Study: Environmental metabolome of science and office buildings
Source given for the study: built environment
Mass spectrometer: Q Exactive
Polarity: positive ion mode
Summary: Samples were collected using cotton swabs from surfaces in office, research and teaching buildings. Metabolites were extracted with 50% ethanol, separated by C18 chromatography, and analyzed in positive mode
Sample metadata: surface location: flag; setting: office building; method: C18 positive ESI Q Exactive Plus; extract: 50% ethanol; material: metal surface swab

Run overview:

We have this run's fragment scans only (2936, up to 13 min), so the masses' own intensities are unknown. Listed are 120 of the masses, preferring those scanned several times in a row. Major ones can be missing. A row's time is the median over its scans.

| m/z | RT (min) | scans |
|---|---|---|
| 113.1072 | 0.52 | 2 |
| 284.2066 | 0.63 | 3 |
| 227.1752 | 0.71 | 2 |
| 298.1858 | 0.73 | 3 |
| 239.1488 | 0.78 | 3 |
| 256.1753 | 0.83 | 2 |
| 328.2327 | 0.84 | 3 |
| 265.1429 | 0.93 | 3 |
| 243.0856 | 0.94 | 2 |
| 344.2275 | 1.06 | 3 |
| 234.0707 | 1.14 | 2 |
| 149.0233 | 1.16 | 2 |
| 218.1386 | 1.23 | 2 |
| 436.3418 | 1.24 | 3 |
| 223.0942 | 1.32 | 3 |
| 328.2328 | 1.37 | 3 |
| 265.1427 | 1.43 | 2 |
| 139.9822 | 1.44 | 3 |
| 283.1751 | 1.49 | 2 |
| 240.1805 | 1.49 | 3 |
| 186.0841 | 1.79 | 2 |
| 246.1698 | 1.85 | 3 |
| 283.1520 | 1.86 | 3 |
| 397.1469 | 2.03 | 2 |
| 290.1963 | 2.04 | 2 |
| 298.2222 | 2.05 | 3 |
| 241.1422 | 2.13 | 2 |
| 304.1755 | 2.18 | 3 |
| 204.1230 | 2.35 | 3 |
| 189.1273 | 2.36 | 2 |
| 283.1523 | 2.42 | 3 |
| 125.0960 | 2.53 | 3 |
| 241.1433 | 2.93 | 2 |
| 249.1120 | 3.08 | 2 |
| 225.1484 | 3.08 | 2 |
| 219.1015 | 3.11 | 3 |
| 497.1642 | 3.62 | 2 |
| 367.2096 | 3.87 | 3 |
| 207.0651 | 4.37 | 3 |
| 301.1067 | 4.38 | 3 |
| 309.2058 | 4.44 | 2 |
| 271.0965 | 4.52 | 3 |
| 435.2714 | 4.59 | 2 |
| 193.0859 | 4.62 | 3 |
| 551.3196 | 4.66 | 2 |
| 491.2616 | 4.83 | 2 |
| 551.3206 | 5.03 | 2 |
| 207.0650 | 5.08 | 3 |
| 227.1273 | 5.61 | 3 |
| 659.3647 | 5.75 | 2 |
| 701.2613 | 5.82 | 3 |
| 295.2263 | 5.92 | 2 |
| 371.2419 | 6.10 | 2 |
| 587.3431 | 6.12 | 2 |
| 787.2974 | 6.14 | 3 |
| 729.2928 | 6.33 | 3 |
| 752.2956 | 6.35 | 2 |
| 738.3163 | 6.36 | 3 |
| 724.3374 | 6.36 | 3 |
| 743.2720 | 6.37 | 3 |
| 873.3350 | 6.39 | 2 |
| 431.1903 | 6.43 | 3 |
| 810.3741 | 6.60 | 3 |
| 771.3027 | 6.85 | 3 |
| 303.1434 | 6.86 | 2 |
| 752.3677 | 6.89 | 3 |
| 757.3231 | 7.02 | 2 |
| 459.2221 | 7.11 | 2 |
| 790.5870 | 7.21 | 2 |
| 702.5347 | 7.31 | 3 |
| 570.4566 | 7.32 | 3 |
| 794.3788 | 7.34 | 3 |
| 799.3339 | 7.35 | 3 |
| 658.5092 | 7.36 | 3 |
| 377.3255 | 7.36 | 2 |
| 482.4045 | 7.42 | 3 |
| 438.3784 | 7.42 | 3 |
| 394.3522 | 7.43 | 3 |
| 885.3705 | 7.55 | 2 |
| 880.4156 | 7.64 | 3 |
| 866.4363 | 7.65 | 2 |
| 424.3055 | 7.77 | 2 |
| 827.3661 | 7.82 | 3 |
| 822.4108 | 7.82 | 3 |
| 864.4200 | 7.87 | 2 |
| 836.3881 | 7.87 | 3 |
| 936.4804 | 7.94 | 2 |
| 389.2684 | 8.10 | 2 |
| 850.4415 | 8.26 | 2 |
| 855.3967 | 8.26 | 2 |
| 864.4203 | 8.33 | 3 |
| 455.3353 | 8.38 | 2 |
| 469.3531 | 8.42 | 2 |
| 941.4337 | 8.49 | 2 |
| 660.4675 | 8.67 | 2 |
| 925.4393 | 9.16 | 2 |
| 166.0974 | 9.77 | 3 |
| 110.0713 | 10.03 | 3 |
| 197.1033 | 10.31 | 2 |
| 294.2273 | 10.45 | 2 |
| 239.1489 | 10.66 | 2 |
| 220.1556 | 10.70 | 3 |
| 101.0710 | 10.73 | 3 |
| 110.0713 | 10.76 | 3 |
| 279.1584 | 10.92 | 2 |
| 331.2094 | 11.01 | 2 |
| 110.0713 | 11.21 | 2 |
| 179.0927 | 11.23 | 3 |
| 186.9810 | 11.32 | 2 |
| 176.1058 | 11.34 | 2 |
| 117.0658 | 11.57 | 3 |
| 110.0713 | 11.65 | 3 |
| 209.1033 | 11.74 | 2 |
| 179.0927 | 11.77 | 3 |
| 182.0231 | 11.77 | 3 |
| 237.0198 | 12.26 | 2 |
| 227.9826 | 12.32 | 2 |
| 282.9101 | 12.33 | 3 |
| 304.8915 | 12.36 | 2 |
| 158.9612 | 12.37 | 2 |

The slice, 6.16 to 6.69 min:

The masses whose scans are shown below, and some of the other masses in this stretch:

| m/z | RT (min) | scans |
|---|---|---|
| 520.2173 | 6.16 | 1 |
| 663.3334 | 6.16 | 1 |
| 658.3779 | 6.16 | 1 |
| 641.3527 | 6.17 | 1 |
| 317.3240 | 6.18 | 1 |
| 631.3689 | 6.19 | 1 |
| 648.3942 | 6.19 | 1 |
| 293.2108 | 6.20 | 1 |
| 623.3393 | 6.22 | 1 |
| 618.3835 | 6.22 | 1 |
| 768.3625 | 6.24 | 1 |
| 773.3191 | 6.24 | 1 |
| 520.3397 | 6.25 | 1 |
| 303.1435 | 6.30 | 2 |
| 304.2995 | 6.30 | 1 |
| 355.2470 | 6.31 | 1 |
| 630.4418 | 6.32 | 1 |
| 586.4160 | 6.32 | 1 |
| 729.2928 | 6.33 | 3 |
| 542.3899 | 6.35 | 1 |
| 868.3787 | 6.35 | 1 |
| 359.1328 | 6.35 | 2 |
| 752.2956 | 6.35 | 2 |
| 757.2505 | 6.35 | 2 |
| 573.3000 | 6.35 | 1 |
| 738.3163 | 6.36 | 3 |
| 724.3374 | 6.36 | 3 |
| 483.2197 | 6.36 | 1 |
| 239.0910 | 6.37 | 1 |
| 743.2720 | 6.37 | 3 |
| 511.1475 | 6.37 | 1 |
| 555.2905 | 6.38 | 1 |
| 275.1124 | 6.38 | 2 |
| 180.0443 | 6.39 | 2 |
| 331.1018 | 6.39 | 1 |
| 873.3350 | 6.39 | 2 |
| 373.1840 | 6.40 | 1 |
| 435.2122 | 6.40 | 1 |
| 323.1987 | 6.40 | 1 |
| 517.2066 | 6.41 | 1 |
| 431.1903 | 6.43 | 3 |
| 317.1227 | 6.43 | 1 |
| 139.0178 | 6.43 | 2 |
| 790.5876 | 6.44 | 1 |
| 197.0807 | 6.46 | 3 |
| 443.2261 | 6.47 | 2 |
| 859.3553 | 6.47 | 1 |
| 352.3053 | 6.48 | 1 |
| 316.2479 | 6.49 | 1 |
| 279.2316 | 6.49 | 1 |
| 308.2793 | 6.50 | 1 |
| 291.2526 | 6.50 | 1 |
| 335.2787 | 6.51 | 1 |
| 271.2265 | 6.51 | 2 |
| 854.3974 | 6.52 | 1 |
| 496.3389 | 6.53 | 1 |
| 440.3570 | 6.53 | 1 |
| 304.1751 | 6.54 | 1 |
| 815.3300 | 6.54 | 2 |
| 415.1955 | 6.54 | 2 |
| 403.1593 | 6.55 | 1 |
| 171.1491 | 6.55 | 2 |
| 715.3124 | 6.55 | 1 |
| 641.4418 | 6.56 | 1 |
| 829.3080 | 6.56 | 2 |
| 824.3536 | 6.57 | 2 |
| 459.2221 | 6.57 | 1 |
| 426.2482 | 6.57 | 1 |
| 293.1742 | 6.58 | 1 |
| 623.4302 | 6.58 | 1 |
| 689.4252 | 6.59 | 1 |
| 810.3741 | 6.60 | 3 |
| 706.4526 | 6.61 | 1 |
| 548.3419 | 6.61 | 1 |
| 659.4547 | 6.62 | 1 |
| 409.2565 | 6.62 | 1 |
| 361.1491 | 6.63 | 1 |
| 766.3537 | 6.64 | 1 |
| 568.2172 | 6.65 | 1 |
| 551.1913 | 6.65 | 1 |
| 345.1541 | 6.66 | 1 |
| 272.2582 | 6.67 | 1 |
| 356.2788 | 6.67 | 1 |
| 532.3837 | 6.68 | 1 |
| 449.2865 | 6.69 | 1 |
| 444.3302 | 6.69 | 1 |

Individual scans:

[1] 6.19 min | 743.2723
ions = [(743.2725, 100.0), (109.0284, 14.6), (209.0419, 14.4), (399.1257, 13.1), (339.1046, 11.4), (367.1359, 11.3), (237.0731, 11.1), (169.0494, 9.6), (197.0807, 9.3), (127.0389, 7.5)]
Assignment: C32H48NaO18+; most likely C32H48O18 as [M+Na]+. No structure assigned.
Fragment ions:
109.0284: C6H5O2+
127.0389: C6H7O3+
169.0494: C8H9O4+
197.0807: C10H13O4+
209.0419: C8H10NaO5+
237.0731: C10H14NaO5+
339.1046: C14H20NaO8+
367.1359: C16H24NaO8+
399.1257: C16H24NaO10+
743.2725: C32H48NaO18+ (precursor)

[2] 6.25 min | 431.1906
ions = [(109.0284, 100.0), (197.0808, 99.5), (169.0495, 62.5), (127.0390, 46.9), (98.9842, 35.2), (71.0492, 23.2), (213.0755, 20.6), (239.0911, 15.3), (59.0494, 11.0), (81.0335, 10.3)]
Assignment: Ion formula probably C20H31O10+.
Fragment ions:
59.0494: C3H7O+
71.0492: C4H7O+
81.0335: C5H5O+
109.0284: C6H5O2+
127.0390: C6H7O3+
169.0495: C8H9O4+
197.0808: C10H13O4+
213.0755: C10H13O5+
239.0911: C12H15O5+ (C8H16O5 lost)

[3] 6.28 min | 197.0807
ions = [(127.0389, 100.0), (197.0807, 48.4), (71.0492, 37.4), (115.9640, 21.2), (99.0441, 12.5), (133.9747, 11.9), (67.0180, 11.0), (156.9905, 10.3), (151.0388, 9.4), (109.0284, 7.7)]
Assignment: The ion is C10H13O4+.
Fragment ions:
67.0180: C4H3O+ (C6H10O3 lost)
71.0492: C4H7O+ (C6H6O3 lost)
99.0441: C5H7O2+ (C5H6O2 lost)
109.0284: C6H5O2+ (C4H8O2 lost)
127.0389: C6H7O3+ (C4H6O lost)
151.0388: C8H7O3+ (C2H6O lost)
197.0807: C10H13O4+ (precursor)

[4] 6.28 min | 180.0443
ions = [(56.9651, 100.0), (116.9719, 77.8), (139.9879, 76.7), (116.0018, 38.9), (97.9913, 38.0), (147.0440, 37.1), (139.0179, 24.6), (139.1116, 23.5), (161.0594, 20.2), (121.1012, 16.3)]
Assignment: Unknown.

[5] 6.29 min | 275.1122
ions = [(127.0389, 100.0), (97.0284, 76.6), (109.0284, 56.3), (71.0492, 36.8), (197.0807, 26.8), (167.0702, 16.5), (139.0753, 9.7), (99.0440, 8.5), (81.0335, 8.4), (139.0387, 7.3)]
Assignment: The ion is C12H19O7+.
Fragment ions:
71.0492: C4H7O+
81.0335: C5H5O+ (C7H14O6 lost)
97.0284: C5H5O2+ (C7H14O5 lost)
99.0440: C5H7O2+ (C7H12O5 lost)
109.0284: C6H5O2+ (C6H14O5 lost)
127.0389: C6H7O3+ (C6H12O4 lost)
139.0387: C7H7O3+ (C5H12O4 lost)
139.0753: C8H11O2+ (C4H8O5 lost)
167.0702: C9H11O3+ (C3H8O4 lost)
197.0807: C10H13O4+ (C2H6O3 lost)

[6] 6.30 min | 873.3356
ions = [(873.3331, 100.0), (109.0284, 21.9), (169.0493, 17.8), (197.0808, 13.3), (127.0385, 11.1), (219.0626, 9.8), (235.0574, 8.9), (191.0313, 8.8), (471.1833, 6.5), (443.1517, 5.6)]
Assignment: C38H58NaO21+; most likely C38H58O21 as [M+Na]+. No structure assigned.
Fragment ions:
109.0284: C6H5O2+
127.0385: C6H7O3+
169.0493: C8H9O4+
191.0313: C8H8NaO4+
197.0808: C10H13O4+
219.0626: C10H12NaO4+
235.0574: C10H12NaO5+
443.1517: C18H28NaO11+
471.1833: C20H32NaO11+
873.3331: C38H58NaO21+ (precursor)

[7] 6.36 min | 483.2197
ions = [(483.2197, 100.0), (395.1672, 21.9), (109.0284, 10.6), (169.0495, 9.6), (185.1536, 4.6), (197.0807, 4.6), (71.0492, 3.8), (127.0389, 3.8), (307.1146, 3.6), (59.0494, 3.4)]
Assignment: Tentative formulas, best first: C22H36NaO10+ 0.40. Small ions: 169.0495 C8H9O4+, 127.0389 C6H7O3+, 109.0284 C6H5O2+, 71.0492 C4H7O+, 59.0494 C3H7O+.

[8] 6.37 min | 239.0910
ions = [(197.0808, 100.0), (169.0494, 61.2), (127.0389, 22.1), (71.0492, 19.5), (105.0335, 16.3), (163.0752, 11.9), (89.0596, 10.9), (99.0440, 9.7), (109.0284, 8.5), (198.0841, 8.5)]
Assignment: C12H15O5+; most likely C12H14O5 as [M+H]+. No structure assigned.
Fragment ions:
71.0492: C4H7O+ (C8H8O4 lost)
89.0596: C4H9O2+ (C8H6O3 lost)
99.0440: C5H7O2+ (C7H8O3 lost)
105.0335: C7H5O+ (C5H10O4 lost)
109.0284: C6H5O2+ (C6H10O3 lost)
127.0389: C6H7O3+ (C6H8O2 lost)
163.0752: C10H11O2+ (C2H4O3 lost)
169.0494: C8H9O4+ (C4H6O lost)
197.0808: C10H13O4+ (C2H2O lost)

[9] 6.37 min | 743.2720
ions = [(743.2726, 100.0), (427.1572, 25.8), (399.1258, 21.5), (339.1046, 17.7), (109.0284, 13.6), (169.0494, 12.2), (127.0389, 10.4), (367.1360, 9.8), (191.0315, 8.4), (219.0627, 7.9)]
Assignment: C32H48NaO18+; most likely C32H48O18 as [M+Na]+. No structure assigned.
Fragment ions:
109.0284: C6H5O2+
127.0389: C6H7O3+
169.0494: C8H9O4+
191.0315: C8H8NaO4+
219.0627: C10H12NaO4+
339.1046: C14H20NaO8+
367.1360: C16H24NaO8+
399.1258: C16H24NaO10+
427.1572: C18H28NaO10+
743.2726: C32H48NaO18+ (precursor)

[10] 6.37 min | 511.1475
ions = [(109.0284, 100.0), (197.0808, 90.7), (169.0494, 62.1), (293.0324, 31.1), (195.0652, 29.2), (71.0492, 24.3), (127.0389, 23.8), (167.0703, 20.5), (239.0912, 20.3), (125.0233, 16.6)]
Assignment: Formula only (level 4): ion C20H31O13S+; adduct uncertain.
Fragment ions:
71.0492: C4H7O+
109.0284: C6H5O2+
125.0233: C6H5O3+
127.0389: C6H7O3+
167.0703: C9H11O3+
169.0494: C8H9O4+
195.0652: C10H11O4+
197.0808: C10H13O4+
239.0912: C12H15O5+
293.0324: C10H13O8S+

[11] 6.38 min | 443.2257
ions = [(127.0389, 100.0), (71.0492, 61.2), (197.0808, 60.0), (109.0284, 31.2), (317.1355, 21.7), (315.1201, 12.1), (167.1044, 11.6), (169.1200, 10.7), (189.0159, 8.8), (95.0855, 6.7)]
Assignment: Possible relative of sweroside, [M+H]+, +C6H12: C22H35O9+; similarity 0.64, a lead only. Small ions: 127.0389 C6H7O3+, 109.0284 C6H5O2+, 95.0855 C7H11+, 71.0492 C4H7O+.

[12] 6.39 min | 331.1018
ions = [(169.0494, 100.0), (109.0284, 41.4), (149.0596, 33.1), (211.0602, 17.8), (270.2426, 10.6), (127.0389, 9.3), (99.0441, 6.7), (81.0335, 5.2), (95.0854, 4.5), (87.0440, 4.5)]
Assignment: C14H19O9+; most likely C14H18O9 as [M+H]+. No structure assigned.
Fragment ions:
81.0335: C5H5O+
87.0440: C4H7O2+
95.0854: C7H11+
99.0441: C5H7O2+
109.0284: C6H5O2+
127.0389: C6H7O3+
149.0596: C9H9O2+ (C5H10O7 lost)
169.0494: C8H9O4+ (C6H10O5 lost)
211.0602: C10H11O5+ (C4H8O4 lost)
Structure candidates for C14H18O9 [M+H]+, most likely first:
0.05 CC(=O)OCC1OC=C(OC(C)=O)C(OC(C)=O)C1OC(C)=O
0.05 CC(=O)OCC1=CC(OC(C)=O)C(OC(C)=O)C(OC(C)=O)O1
0.04 CC(=O)OC1C(OC(C)=O)C(OC(C)=O)C2OC2C1OC(C)=O
0.04 CC(=O)OCC1OC(OC(C)=O)C(OC(C)=O)=CC1OC(C)=O
0.82 other

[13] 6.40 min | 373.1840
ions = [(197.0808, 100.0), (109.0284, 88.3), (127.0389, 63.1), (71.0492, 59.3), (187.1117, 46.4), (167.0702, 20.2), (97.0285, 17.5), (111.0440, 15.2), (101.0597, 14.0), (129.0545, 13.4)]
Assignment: Ion formula probably C18H29O8+.
Fragment ions:
71.0492: C4H7O+
97.0285: C5H5O2+
101.0597: C5H9O2+
109.0284: C6H5O2+
111.0440: C6H7O2+
127.0389: C6H7O3+
129.0545: C6H9O3+
167.0702: C9H11O3+
187.1117: C13H15O+
197.0808: C10H13O4+ (C8H16O4 lost)

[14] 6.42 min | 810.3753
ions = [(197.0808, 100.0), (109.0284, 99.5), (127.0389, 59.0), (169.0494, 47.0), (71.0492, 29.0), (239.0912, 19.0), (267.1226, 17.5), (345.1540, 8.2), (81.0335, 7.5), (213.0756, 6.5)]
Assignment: C36H60NO19+; most likely C36H56O19 as [M+NH4]+. No structure assigned.
Fragment ions:
71.0492: C4H7O+
81.0335: C5H5O+
109.0284: C6H5O2+
127.0389: C6H7O3+
169.0494: C8H9O4+
197.0808: C10H13O4+
213.0756: C10H13O5+
239.0912: C12H15O5+
267.1226: C14H19O5+
345.1540: C16H25O8+

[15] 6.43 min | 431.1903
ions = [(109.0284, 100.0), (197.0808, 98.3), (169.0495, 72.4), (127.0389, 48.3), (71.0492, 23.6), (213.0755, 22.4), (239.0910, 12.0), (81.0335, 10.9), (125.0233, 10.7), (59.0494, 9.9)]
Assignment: Ion formula probably C20H31O10+.
Fragment ions:
59.0494: C3H7O+
71.0492: C4H7O+
81.0335: C5H5O+
109.0284: C6H5O2+
125.0233: C6H5O3+
127.0389: C6H7O3+
169.0495: C8H9O4+
197.0808: C10H13O4+
213.0755: C10H13O5+
239.0910: C12H15O5+ (C8H16O5 lost)

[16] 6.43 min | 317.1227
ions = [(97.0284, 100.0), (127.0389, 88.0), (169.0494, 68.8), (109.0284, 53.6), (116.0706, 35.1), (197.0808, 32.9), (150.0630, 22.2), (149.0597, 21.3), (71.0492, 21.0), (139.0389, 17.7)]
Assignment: The ion is C14H21O8+.
Fragment ions:
71.0492: C4H7O+
97.0284: C5H5O2+
109.0284: C6H5O2+
127.0389: C6H7O3+ (C8H14O5 lost)
139.0389: C7H7O3+ (C7H14O5 lost)
149.0597: C9H9O2+ (C5H12O6 lost)
169.0494: C8H9O4+ (C6H12O4 lost)
197.0808: C10H13O4+ (C4H8O4 lost)

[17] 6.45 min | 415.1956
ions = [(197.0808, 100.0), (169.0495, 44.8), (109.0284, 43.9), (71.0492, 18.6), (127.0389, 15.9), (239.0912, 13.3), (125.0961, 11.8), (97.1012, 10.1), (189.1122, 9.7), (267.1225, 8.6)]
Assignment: Ion formula probably C20H31O9+.
Fragment ions:
71.0492: C4H7O+
97.1012: C7H13+
109.0284: C6H5O2+
125.0961: C8H13O+
127.0389: C6H7O3+
169.0495: C8H9O4+
189.1122: C9H17O4+
197.0808: C10H13O4+
239.0912: C12H15O5+ (C8H16O4 lost)
267.1225: C14H19O5+ (C6H12O4 lost)

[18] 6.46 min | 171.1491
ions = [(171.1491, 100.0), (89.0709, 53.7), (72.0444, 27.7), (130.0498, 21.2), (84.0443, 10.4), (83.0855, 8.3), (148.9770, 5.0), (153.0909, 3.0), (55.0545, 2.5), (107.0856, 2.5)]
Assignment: C9H19N2O+; most likely C9H18N2O as [M+H]+. No structure assigned.
Fragment ions:
55.0545: C4H7+ (C5H12N2O lost)
72.0444: C3H6NO+ (C6H13N lost)
83.0855: C6H11+ (C3H8N2O lost)
84.0443: C4H6NO+ (C5H13N lost)
89.0709: C3H9N2O+ (C6H10 lost)
107.0856: C8H11+
171.1491: C9H19N2O+ (precursor)
Structure candidates for C9H18N2O [M+H]+, most likely first:
0.14 3-Cyclohexyl-1,1-dimethylurea, CN(C)C(=O)NC1CCCCC1
0.86 other

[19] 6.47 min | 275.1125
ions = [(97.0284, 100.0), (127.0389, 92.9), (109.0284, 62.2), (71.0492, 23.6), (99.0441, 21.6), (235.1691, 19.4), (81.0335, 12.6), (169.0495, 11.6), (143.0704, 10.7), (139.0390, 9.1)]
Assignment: The ion is C12H19O7+.
Fragment ions:
71.0492: C4H7O+
81.0335: C5H5O+ (C7H14O6 lost)
97.0284: C5H5O2+ (C7H14O5 lost)
99.0441: C5H7O2+ (C7H12O5 lost)
109.0284: C6H5O2+ (C6H14O5 lost)
127.0389: C6H7O3+ (C6H12O4 lost)
139.0390: C7H7O3+ (C5H12O4 lost)
143.0704: C7H11O3+ (C5H8O4 lost)
169.0495: C8H9O4+ (C4H10O3 lost)

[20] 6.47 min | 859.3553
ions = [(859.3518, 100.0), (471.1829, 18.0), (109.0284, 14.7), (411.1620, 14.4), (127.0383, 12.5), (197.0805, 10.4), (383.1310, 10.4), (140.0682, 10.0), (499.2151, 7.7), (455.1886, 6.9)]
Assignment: Small ions: 109.0284 C6H5O2+.

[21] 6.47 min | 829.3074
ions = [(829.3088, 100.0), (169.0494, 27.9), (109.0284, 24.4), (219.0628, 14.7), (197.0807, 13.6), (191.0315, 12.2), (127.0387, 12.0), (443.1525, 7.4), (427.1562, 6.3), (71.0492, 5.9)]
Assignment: C36H54NaO20+; most likely C36H54O20 as [M+Na]+. No structure assigned.
Fragment ions:
71.0492: C4H7O+
109.0284: C6H5O2+
127.0387: C6H7O3+
169.0494: C8H9O4+
191.0315: C8H8NaO4+
197.0807: C10H13O4+
219.0628: C10H12NaO4+
427.1562: C18H28NaO10+
443.1525: C18H28NaO11+
829.3088: C36H54NaO20+ (precursor)

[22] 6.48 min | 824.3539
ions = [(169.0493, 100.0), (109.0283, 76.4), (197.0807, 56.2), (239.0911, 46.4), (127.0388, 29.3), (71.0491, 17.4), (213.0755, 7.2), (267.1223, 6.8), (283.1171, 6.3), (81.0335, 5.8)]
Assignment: Comes out with scan 21, and the two masses fit one molecule, C36H54O20, as [M+Na]+ there and [M+NH4]+ here. The ion is then C36H58NO20+.
Fragment ions:
71.0491: C4H7O+
81.0335: C5H5O+
109.0283: C6H5O2+
127.0388: C6H7O3+
169.0493: C8H9O4+
197.0807: C10H13O4+
213.0755: C10H13O5+
239.0911: C12H15O5+
267.1223: C14H19O5+
283.1171: C14H19O6+

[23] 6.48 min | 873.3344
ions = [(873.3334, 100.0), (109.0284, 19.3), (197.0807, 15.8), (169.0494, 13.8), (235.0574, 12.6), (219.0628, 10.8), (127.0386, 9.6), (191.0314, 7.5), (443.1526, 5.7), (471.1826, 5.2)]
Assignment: C38H58NaO21+; most likely C38H58O21 as [M+Na]+. No structure assigned.
Fragment ions:
109.0284: C6H5O2+
127.0386: C6H7O3+
169.0494: C8H9O4+
191.0314: C8H8NaO4+
197.0807: C10H13O4+
219.0628: C10H12NaO4+
235.0574: C10H12NaO5+
443.1526: C18H28NaO11+
471.1826: C20H32NaO11+
873.3334: C38H58NaO21+ (precursor)

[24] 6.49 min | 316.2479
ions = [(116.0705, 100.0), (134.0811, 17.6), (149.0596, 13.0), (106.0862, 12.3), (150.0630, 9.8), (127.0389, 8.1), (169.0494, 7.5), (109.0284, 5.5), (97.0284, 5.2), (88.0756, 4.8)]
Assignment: The ion is C17H34NO4+. Class: Fatty Acyls.
Fragment ions:
88.0756: C4H10NO+
97.0284: C5H5O2+
106.0862: C4H12NO2+
109.0284: C6H5O2+
116.0705: C5H10NO2+
127.0389: C6H7O3+
134.0811: C5H12NO3+ (C12H22O lost)
149.0596: C9H9O2+

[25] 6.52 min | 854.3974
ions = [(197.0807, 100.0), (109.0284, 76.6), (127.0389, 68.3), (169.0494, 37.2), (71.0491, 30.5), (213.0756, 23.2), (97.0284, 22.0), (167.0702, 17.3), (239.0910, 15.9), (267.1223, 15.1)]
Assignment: Small ions: 169.0494 C8H9O4+, 127.0389 C6H7O3+, 109.0284 C6H5O2+, 97.0284 C5H5O2+, 71.0491 C4H7O+.

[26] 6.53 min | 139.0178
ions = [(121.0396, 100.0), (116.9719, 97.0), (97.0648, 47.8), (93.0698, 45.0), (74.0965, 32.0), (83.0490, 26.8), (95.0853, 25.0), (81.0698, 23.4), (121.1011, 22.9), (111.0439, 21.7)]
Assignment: Unassigned.

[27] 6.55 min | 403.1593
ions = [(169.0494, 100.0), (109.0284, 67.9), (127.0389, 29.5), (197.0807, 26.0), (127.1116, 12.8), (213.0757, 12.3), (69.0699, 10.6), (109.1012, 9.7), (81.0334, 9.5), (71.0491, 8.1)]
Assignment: C18H27O10+; most likely C18H26O10 as [M+H]+. No structure assigned. Class: Carboxylic acids and derivatives.
Fragment ions:
69.0699: C5H9+
71.0491: C4H7O+
81.0334: C5H5O+
109.0284: C6H5O2+
109.1012: C8H13+
127.0389: C6H7O3+
127.1116: C8H15O+
169.0494: C8H9O4+
197.0807: C10H13O4+
213.0757: C10H13O5+ (C8H14O5 lost)

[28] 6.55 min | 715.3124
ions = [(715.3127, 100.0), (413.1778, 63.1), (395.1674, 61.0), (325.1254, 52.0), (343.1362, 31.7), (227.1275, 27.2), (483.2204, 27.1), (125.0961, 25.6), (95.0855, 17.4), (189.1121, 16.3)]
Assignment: Tentative formulas, best first: C32H52NaO16+ 0.15. Small ions: 125.0961 C8H13O+, 95.0855 C7H11+.

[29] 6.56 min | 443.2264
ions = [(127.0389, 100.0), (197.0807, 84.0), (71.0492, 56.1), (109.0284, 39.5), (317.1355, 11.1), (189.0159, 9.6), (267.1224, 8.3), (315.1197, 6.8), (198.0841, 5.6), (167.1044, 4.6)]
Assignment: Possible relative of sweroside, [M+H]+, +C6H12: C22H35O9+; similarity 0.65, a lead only. Tentative formulas, best first: C21H32N4NaO5+ 0.08. Small ions: 127.0389 C6H7O3+, 109.0284 C6H5O2+, 71.0492 C4H7O+.

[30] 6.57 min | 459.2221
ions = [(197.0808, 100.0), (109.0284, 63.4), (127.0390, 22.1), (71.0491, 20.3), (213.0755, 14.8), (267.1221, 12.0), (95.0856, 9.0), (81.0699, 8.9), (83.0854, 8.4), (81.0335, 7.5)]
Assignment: The ion is C22H35O10+.
Fragment ions:
71.0491: C4H7O+
81.0335: C5H5O+
81.0699: C6H9+
83.0854: C6H11+
95.0856: C7H11+
109.0284: C6H5O2+
127.0390: C6H7O3+
197.0808: C10H13O4+
213.0755: C10H13O5+
267.1221: C14H19O5+ (C8H16O5 lost)

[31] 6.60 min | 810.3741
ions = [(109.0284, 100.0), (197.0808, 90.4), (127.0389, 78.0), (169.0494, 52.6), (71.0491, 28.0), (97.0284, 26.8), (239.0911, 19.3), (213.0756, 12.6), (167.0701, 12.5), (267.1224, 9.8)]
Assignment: C36H60NO19+; most likely C36H56O19 as [M+NH4]+. No structure assigned.
Fragment ions:
71.0491: C4H7O+
97.0284: C5H5O2+
109.0284: C6H5O2+
127.0389: C6H7O3+
167.0701: C9H11O3+
169.0494: C8H9O4+
197.0808: C10H13O4+
213.0756: C10H13O5+
239.0911: C12H15O5+
267.1224: C14H19O5+

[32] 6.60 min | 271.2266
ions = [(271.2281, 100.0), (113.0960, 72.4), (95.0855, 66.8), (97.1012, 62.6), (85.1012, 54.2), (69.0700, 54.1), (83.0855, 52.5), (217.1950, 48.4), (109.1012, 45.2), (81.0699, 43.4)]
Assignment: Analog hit: 9,10-Dihydroxystearic acid | CCCCCCCCC(O)C(O)CCCCCCCC(=O)O | [M+H-H2O]+ | delta -28.0313 | -C2H4. That gives C16H31O3+. The scaffold is a hypothesis.
Fragment ions:
69.0700: C5H9+
81.0699: C6H9+ (C10H22O3 lost)
83.0855: C6H11+ (C10H20O3 lost)
85.1012: C6H13+ (C10H18O3 lost)
95.0855: C7H11+ (C9H20O3 lost)
97.1012: C7H13+ (C9H18O3 lost)
109.1012: C8H13+ (C8H18O3 lost)
113.0960: C7H13O+ (C9H18O2 lost)
217.1950: C16H25+ (3 H2O lost)
271.2281: C16H31O3+ (precursor)

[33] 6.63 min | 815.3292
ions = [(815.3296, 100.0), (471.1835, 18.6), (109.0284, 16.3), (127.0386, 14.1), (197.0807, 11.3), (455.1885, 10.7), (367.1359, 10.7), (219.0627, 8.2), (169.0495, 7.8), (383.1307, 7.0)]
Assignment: This mass peaks at the same time as that of scan 14, and together they fit one molecule, C36H56O19, as [M+NH4]+ there and [M+Na]+ here. The ion is then C36H56NaO19+.
Fragment ions:
109.0284: C6H5O2+
127.0386: C6H7O3+
169.0495: C8H9O4+
197.0807: C10H13O4+
219.0627: C10H12NaO4+
367.1359: C16H24NaO8+
383.1307: C16H24NaO9+
455.1885: C20H32NaO10+
471.1835: C20H32NaO11+
815.3296: C36H56NaO19+ (precursor)

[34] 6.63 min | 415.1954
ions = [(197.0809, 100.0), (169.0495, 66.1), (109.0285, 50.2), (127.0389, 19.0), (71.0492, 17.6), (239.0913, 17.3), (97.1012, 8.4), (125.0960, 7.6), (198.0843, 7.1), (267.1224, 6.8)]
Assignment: Ion formula probably C20H31O9+.
Fragment ions:
71.0492: C4H7O+
97.1012: C7H13+
109.0285: C6H5O2+
125.0960: C8H13O+
127.0389: C6H7O3+
169.0495: C8H9O4+
197.0809: C10H13O4+
239.0913: C12H15O5+ (C8H16O4 lost)
267.1224: C14H19O5+ (C6H12O4 lost)

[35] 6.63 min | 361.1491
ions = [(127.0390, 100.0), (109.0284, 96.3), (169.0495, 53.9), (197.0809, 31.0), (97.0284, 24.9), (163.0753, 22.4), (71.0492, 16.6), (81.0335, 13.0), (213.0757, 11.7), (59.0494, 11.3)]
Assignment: C16H25O9+; most likely C16H24O9 as [M+H]+. No structure assigned.
Fragment ions:
59.0494: C3H7O+
71.0492: C4H7O+
81.0335: C5H5O+
97.0284: C5H5O2+
109.0284: C6H5O2+
127.0390: C6H7O3+
163.0753: C10H11O2+ (C6H14O7 lost)
169.0495: C8H9O4+ (C8H16O5 lost)
197.0809: C10H13O4+ (C6H12O5 lost)
213.0757: C10H13O5+ (C6H12O4 lost)

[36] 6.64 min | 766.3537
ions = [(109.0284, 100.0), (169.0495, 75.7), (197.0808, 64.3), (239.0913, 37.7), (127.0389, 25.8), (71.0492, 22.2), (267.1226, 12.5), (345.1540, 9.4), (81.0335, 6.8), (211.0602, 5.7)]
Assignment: Small ions: 169.0495 C8H9O4+, 127.0389 C6H7O3+, 109.0284 C6H5O2+, 81.0335 C5H5O+, 71.0492 C4H7O+.

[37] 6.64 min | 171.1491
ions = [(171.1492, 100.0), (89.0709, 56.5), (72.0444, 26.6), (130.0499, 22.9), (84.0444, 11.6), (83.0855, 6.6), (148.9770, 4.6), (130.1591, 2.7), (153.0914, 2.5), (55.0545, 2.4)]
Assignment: C9H19N2O+; most likely C9H18N2O as [M+H]+. No structure assigned.
Fragment ions:
55.0545: C4H7+ (C5H12N2O lost)
72.0444: C3H6NO+ (C6H13N lost)
83.0855: C6H11+ (C3H8N2O lost)
84.0444: C4H6NO+ (C5H13N lost)
89.0709: C3H9N2O+ (C6H10 lost)
171.1492: C9H19N2O+ (precursor)
Structure candidates for C9H18N2O [M+H]+, most likely first:
0.14 3-Cyclohexyl-1,1-dimethylurea, CN(C)C(=O)NC1CCCCC1
0.86 other

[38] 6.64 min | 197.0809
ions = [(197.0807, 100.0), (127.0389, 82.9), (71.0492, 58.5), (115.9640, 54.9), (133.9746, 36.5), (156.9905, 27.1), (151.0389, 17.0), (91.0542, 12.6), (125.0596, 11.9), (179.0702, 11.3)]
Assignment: The ion is C10H13O4+.
Fragment ions:
71.0492: C4H7O+ (C6H6O3 lost)
91.0542: C7H7+ (C3H6O4 lost)
125.0596: C7H9O2+ (C3H4O2 lost)
127.0389: C6H7O3+ (C4H6O lost)
151.0389: C8H7O3+ (C2H6O lost)
179.0702: C10H11O3+ (H2O lost)
197.0807: C10H13O4+ (precursor)
Structure candidates for C10H12O4 [M+H]+, most likely first:
0.13 Maltyl isobutyrate, Cc1occc(=O)c1OC(=O)C(C)C
0.12 3-butanoyl-6-methylpyran-2,4-dione, CCCC(=O)C1C(=O)C=C(C)OC1=O
0.03 (3,5-dihydroxyphenyl) butanoate, CCCC(=O)Oc1cc(O)cc(O)c1
0.72 other

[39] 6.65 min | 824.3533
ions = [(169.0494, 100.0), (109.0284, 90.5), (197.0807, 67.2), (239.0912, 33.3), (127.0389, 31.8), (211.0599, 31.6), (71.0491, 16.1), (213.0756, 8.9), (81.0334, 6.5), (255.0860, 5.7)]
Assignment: Appears at about the same time as scan 21, and the two masses fit one molecule, C36H54O20, as [M+Na]+ there and [M+NH4]+ here. That would make the ion C36H58NO20+.
Fragment ions:
71.0491: C4H7O+
81.0334: C5H5O+
109.0284: C6H5O2+
127.0389: C6H7O3+
169.0494: C8H9O4+
197.0807: C10H13O4+
211.0599: C10H11O5+
213.0756: C10H13O5+
239.0912: C12H15O5+
255.0860: C12H15O6+

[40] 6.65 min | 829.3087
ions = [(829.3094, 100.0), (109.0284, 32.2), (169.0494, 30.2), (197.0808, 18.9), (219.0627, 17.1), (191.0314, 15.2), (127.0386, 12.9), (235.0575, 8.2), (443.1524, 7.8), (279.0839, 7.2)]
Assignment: C36H54NaO20+; most likely C36H54O20 as [M+Na]+. No structure assigned.
Fragment ions:
109.0284: C6H5O2+
127.0386: C6H7O3+
169.0494: C8H9O4+
191.0314: C8H8NaO4+
197.0808: C10H13O4+
219.0627: C10H12NaO4+
235.0575: C10H12NaO5+
279.0839: C12H16NaO6+
443.1524: C18H28NaO11+
829.3094: C36H54NaO20+ (precursor)

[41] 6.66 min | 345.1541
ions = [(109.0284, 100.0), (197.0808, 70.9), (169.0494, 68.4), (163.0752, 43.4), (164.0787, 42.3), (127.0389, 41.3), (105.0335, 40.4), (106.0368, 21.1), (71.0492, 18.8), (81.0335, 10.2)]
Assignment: Ion formula probably C16H25O8+.
Fragment ions:
71.0492: C4H7O+
81.0335: C5H5O+
105.0335: C7H5O+
109.0284: C6H5O2+
127.0389: C6H7O3+
163.0752: C10H11O2+ (C6H14O6 lost)
169.0494: C8H9O4+ (C8H16O4 lost)
197.0808: C10H13O4+ (C6H12O4 lost)

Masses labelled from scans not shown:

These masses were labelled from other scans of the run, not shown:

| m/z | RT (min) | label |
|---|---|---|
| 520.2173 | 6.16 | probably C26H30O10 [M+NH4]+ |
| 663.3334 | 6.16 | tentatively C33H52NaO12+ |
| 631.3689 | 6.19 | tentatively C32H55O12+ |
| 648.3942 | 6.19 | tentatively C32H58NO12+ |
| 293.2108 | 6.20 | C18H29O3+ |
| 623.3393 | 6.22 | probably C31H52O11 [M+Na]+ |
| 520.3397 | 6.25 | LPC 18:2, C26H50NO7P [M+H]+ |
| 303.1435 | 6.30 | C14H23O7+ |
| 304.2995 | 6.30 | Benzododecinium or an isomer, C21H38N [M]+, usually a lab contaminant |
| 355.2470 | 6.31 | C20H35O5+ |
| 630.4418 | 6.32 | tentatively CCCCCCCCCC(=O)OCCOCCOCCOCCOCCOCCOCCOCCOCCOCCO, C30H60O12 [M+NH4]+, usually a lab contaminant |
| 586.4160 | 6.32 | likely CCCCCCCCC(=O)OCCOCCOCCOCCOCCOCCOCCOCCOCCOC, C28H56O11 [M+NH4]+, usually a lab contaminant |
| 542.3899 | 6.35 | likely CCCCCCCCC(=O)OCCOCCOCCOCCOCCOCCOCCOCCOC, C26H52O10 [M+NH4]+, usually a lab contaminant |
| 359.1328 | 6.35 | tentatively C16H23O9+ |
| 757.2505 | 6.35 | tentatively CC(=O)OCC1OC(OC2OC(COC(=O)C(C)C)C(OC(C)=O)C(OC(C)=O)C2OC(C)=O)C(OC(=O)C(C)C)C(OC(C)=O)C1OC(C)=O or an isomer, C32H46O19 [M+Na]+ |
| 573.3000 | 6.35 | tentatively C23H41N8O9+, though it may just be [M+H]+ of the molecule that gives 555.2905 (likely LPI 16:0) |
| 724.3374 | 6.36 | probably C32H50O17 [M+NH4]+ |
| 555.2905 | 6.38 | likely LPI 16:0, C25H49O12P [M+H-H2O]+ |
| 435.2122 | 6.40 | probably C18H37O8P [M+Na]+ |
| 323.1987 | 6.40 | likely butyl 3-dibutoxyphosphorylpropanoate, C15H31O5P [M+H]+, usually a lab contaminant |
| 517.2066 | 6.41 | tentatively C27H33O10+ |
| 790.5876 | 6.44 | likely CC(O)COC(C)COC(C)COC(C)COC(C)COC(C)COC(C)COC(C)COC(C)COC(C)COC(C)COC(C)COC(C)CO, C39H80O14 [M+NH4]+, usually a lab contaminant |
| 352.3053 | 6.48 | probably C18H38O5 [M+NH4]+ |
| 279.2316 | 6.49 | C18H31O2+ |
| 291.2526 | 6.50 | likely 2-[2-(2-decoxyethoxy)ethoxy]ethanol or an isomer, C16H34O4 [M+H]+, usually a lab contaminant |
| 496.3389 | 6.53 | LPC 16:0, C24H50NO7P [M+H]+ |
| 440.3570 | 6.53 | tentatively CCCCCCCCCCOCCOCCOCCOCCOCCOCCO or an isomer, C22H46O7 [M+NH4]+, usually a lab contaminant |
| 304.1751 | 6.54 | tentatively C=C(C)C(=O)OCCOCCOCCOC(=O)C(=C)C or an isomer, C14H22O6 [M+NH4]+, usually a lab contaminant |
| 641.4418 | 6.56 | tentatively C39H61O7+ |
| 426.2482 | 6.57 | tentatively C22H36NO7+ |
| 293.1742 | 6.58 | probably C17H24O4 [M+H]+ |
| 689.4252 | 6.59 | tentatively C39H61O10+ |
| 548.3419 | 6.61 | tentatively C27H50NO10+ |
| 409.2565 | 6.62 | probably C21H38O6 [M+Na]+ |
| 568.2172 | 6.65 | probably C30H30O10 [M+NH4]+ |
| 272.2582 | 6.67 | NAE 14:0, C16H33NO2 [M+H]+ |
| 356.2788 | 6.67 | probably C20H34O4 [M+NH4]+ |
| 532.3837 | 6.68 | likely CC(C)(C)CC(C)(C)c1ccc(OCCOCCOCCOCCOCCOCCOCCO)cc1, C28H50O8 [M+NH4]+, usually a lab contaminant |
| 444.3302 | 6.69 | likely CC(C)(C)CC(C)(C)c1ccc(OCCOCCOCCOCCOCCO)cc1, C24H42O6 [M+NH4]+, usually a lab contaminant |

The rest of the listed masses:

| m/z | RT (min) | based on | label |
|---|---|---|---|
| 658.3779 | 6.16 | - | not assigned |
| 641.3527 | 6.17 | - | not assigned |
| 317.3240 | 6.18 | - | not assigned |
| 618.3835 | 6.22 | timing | probably [M+NH4]+ of the molecule that gives 623.3393 (C31H52O11) |
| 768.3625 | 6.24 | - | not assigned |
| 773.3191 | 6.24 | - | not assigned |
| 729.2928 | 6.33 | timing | probably [M+Na]+ of the molecule that gives 724.3374 (C32H50O17) |
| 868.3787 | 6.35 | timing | probably [M+NH4]+ of the molecule that gives 873.3350 (C38H58O21) |
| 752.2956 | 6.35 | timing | probably [M+NH4]+ of the molecule that gives 757.2505 (C32H46O19) |
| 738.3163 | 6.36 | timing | probably [M+NH4]+ of the molecule that gives 743.2720 (C32H48O18) |
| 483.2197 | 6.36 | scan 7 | not assigned |
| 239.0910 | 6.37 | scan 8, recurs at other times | probably C12H14O5 [M+H]+ (perhaps background, or a peak's tail) |
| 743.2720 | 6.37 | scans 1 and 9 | probably C32H48O18 [M+Na]+ |
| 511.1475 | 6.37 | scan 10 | C20H31O13S+ |
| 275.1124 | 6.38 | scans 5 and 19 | C12H19O7+ |
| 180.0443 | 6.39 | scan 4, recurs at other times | not assigned (perhaps background, or a peak's tail) |
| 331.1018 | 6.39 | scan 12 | probably C14H18O9 [M+H]+ |
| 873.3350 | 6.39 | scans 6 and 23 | probably C38H58O21 [M+Na]+ |
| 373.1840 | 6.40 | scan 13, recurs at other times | tentatively C18H29O8+ (perhaps background, or a peak's tail) |
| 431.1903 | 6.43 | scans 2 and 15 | tentatively C20H31O10+ |
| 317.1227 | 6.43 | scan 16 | C14H21O8+ |
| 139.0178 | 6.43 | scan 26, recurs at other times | not assigned (perhaps background, or a peak's tail) |
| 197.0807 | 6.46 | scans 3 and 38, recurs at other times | C10H13O4+ (perhaps background, or a peak's tail) |
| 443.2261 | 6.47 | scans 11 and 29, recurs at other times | not assigned (perhaps background, or a peak's tail) |
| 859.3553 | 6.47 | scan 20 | not assigned |
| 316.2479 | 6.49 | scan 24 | C17H34NO4+ |
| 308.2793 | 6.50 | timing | probably [M+NH4]+ of the molecule that gives 291.2526 (likely 2-[2-(2-decoxyethoxy)ethoxy]ethanol or an isomer), usually a lab contaminant |
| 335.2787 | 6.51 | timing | probably [M+H]+ of the molecule that gives 352.3053 (C18H38O5) |
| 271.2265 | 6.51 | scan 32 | C16H31O3+ |
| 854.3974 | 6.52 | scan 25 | not assigned |
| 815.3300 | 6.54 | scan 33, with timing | probably [M+Na]+ of the molecule that gives 810.3741 (C36H56O19) |
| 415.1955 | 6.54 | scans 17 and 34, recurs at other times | tentatively C20H31O9+ (perhaps background, or a peak's tail) |
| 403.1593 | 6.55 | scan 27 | probably C18H26O10 [M+H]+ |
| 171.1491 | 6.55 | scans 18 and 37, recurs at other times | probably C9H18N2O [M+H]+ (perhaps background, or a peak's tail) |
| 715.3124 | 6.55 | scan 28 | not assigned |
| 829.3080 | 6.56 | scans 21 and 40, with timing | probably [M+Na]+ of the molecule that gives 824.3536 (C36H54O20) |
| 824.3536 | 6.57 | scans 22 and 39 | probably C36H54O20 [M+NH4]+ |
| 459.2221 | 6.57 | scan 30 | C22H35O10+ |
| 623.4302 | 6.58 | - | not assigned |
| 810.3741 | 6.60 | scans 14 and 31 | probably C36H56O19 [M+NH4]+ |
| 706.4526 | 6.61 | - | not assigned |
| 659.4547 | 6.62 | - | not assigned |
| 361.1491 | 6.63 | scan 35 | probably C16H24O9 [M+H]+ |
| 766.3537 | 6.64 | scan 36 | not assigned |
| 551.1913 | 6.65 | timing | probably [M+H]+ of the molecule that gives 568.2172 (C30H30O10) |
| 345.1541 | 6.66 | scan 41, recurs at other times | tentatively C16H25O8+ (perhaps background, or a peak's tail) |
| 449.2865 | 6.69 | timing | probably [M+Na]+ of the molecule that gives 444.3302 (likely CC(C)(C)CC(C)(C)c1ccc(OCCOCCOCCOCCOCCO)cc1), usually a lab contaminant |

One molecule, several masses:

- At 6.22 min, 2 masses probably come from one molecule, C31H52O11: 623.3393 [M+Na]+ and 618.3835 [M+NH4]+.
- At 6.35 min, 2 masses probably come from one molecule, tentatively CC(=O)OCC1OC(OC2OC(COC(=O)C(C)C)C(OC(C)=O)C(OC(C)=O)C2OC(C)=O)C(OC(=O)C(C)C)C(OC(C)=O)C1OC(C)=O or an isomer (C32H46O19): 757.2505 [M+Na]+ and 752.2956 [M+NH4]+.
- At 6.36 min, 2 masses probably come from one molecule, C32H50O17: 724.3374 [M+NH4]+ and 729.2928 [M+Na]+.
- At 6.37 min, 2 masses probably come from one molecule, C32H48O18: 743.2720 [M+Na]+ and 738.3163 [M+NH4]+.
- At 6.39 min, 2 masses probably come from one molecule, C38H58O21: 873.3350 [M+Na]+ and 868.3787 [M+NH4]+.
- At 6.48 min, 2 masses probably come from one molecule, C18H38O5: 352.3053 [M+NH4]+ and 335.2787 [M+H]+.
- At 6.50 min, 2 masses probably come from one molecule, likely 2-[2-(2-decoxyethoxy)ethoxy]ethanol or an isomer (C16H34O4), usually a lab contaminant: 291.2526 [M+H]+ and 308.2793 [M+NH4]+.
- At 6.57 min, 2 masses probably come from one molecule, C36H54O20: 824.3536 [M+NH4]+ and 829.3080 [M+Na]+.
- At 6.60 min, 2 masses probably come from one molecule, C36H56O19: 810.3741 [M+NH4]+ and 815.3300 [M+Na]+.
- At 6.65 min, 2 masses probably come from one molecule, C30H30O10: 568.2172 [M+NH4]+ and 551.1913 [M+H]+.
- At 6.69 min, 2 masses probably come from one molecule, likely CC(C)(C)CC(C)(C)c1ccc(OCCOCCOCCOCCOCCO)cc1 (C24H42O6), usually a lab contaminant: 444.3302 [M+NH4]+ and 449.2865 [M+Na]+.